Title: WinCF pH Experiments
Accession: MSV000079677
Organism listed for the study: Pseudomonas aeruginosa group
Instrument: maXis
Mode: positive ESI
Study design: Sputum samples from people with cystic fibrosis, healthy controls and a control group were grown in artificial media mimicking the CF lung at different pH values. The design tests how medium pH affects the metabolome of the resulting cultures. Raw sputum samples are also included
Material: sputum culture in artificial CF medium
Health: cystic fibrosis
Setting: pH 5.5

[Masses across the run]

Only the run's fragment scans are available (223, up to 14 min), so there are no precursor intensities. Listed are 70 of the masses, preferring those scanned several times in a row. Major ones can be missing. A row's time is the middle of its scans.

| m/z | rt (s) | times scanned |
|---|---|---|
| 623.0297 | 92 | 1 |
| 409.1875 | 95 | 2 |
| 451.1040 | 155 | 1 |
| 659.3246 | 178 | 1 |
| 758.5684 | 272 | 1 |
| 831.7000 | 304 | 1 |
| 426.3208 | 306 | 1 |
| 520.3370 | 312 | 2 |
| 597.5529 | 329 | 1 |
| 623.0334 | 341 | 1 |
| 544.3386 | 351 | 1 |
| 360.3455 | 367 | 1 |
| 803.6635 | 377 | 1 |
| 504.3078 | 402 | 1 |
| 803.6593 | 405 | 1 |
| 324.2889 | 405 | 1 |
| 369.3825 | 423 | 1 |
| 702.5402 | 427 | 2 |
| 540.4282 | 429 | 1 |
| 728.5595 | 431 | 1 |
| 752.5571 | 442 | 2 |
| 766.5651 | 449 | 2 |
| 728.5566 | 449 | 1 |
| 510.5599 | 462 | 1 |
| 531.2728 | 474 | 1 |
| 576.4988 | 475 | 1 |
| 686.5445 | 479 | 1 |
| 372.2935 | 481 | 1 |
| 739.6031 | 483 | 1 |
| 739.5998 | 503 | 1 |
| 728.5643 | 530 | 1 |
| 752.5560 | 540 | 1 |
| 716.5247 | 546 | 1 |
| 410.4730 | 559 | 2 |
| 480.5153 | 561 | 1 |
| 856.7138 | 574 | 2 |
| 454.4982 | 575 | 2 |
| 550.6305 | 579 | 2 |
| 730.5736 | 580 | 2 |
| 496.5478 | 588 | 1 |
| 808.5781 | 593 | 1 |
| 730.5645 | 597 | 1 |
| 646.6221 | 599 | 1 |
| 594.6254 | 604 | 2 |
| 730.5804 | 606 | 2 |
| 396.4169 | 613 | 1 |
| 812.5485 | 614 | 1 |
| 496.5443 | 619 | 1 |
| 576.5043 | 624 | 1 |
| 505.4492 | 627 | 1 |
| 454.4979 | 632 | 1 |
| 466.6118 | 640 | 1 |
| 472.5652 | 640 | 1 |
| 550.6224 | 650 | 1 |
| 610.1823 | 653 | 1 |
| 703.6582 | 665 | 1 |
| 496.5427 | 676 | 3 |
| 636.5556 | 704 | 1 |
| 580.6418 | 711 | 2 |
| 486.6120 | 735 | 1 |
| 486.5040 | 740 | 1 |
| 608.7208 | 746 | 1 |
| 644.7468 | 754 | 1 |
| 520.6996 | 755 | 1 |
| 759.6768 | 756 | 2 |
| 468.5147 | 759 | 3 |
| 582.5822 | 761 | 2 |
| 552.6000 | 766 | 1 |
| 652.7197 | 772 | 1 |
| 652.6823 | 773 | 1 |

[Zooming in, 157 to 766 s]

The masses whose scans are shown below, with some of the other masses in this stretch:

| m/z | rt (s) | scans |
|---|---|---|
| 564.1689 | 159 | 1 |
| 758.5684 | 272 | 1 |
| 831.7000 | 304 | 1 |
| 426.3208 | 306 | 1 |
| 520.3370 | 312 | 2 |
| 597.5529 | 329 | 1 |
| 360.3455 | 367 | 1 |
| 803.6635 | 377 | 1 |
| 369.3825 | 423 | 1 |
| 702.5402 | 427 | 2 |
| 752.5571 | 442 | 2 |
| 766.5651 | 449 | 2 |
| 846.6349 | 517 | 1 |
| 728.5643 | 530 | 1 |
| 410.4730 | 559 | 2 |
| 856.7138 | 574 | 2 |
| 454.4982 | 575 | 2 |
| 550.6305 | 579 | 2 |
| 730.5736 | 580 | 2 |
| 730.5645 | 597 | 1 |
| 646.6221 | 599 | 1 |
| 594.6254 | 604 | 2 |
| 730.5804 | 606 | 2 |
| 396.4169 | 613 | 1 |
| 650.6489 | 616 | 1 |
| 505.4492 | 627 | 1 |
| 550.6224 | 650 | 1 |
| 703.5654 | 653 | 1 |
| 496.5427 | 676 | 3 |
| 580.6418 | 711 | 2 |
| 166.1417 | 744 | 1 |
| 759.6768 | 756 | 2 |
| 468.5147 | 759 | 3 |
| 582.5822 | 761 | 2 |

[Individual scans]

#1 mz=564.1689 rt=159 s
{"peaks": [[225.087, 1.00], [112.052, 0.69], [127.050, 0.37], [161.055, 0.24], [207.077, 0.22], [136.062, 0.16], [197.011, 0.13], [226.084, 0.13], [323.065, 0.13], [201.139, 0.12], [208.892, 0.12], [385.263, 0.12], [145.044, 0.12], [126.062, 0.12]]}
By mass alone: 127.050 C5H7N2O2+.

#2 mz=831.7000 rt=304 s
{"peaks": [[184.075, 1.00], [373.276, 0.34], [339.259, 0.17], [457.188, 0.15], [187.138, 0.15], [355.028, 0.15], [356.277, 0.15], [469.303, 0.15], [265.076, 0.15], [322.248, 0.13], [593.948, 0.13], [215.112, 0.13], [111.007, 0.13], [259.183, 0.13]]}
Tentative composition C47H96N2O7P+.
Peak assignments:
  469.303 C21H46N2O7P+
  356.277 C20H38NO4+
  111.007 C5H3O3+

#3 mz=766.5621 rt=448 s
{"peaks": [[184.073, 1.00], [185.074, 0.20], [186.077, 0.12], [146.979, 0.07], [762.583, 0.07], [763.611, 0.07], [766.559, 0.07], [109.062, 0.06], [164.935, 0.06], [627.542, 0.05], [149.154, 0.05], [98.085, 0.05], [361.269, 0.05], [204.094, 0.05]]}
Tentative composition C40H81NO10P+. Estimated probability 0.57.
Peak assignments:
  766.559 C40H81NO10P+ precursor
  184.073 C5H15NO4P+

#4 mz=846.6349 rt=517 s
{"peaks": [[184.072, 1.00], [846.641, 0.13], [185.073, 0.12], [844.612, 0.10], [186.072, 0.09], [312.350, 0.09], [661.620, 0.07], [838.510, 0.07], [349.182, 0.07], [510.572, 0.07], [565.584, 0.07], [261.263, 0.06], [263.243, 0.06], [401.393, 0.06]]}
Tentative composition C50H89NO7P+. Estimated probability 0.57.
Peak assignments:
  846.641 C50H89NO7P+ precursor
  184.072 C5H15NO4P+

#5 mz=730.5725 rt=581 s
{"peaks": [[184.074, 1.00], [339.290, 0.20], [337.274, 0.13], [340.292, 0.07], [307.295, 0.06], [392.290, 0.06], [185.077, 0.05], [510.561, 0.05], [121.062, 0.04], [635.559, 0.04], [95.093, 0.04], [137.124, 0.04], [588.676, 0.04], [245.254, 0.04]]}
Tentative composition C41H81NO7P+. Estimated probability 0.81.
Peak assignments:
  510.561 C34H72NO+
  392.290 C20H43NO4P+
  339.290 C21H39O3+
  337.274 C21H37O3+
  184.074 C5H15NO4P+

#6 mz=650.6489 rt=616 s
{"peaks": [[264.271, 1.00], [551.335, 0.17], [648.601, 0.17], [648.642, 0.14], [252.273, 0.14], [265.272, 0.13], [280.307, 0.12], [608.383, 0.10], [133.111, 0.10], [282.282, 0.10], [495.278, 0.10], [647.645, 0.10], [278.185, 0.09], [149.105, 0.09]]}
Tentative composition C42H84NO3+. A better scan would help confirm this.

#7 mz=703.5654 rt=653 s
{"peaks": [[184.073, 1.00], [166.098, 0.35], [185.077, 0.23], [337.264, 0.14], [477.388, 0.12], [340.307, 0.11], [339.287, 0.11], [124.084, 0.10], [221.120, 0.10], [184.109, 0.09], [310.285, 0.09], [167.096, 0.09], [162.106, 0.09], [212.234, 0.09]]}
Not annotated.

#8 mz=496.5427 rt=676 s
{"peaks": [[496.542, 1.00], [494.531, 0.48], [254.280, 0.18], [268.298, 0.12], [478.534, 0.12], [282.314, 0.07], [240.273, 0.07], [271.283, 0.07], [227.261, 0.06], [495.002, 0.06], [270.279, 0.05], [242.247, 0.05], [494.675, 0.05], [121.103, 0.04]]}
Tentative composition C33H70NO+. A better scan would help confirm this.

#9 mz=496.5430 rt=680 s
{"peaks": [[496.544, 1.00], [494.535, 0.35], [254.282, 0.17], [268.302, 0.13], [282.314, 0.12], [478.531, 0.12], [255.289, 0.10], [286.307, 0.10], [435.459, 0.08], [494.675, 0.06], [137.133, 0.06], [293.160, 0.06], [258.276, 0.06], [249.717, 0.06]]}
Tentative composition C33H70NO+. A better scan would help confirm this.

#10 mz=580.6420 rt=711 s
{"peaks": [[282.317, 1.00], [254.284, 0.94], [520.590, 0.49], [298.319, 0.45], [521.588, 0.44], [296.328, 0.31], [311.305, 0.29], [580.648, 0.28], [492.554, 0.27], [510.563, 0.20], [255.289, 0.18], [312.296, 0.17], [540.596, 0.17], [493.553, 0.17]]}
Tentative composition C39H82NO+. A better scan would help confirm this.

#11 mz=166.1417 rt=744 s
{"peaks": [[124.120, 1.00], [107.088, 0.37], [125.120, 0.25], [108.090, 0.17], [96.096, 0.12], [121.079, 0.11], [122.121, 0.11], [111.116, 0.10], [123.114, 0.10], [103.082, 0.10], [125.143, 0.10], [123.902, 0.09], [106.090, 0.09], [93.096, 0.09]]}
Not annotated.

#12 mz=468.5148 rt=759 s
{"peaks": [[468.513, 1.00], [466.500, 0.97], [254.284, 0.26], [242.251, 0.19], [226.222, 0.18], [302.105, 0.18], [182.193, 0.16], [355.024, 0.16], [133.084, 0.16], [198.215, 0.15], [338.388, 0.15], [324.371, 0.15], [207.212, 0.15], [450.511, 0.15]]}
Tentative composition C31H66NO+.

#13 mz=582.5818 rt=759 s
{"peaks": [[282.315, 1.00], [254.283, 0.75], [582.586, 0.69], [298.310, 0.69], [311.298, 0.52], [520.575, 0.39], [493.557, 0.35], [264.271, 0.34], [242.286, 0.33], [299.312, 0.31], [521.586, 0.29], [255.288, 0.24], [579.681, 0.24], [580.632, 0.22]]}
Tentative formulas, best first: C37H76NO3+ 0.32.

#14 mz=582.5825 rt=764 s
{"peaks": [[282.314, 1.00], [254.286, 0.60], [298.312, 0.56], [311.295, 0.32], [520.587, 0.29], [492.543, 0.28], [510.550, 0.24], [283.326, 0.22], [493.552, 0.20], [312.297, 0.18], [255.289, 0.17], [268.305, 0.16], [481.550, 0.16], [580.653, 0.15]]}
Tentative composition C37H76NO3+.

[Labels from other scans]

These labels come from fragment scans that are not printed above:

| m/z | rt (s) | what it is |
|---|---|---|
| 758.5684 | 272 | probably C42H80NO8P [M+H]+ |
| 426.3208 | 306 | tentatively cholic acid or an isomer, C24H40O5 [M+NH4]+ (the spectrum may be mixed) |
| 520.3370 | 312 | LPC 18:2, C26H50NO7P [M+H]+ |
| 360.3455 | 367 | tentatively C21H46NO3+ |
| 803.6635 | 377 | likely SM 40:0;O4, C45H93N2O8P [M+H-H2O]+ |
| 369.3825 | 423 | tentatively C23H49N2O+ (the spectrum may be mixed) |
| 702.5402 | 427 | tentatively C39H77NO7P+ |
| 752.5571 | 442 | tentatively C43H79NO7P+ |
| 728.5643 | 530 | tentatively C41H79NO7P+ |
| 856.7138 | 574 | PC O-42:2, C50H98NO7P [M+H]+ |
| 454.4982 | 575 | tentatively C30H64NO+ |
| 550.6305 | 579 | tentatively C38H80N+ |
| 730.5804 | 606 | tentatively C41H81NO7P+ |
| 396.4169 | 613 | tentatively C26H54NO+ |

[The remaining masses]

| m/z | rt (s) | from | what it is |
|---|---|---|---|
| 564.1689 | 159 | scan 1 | unknown |
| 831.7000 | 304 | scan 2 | tentatively C47H96N2O7P+ |
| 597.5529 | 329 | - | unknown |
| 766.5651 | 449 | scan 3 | tentatively C40H81NO10P+ |
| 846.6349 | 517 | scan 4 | tentatively C50H89NO7P+ |
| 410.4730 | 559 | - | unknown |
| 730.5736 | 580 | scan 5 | tentatively C41H81NO7P+ |
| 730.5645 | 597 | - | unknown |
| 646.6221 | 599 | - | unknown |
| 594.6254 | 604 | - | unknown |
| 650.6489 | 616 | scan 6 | tentatively C42H84NO3+ |
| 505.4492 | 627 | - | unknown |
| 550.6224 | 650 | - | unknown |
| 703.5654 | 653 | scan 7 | unknown |
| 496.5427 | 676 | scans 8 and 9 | tentatively C33H70NO+ |
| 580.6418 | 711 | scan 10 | tentatively C39H82NO+ |
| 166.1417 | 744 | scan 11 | unknown |
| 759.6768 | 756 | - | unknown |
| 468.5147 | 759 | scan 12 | tentatively C31H66NO+ |
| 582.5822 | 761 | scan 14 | tentatively C37H76NO3+ |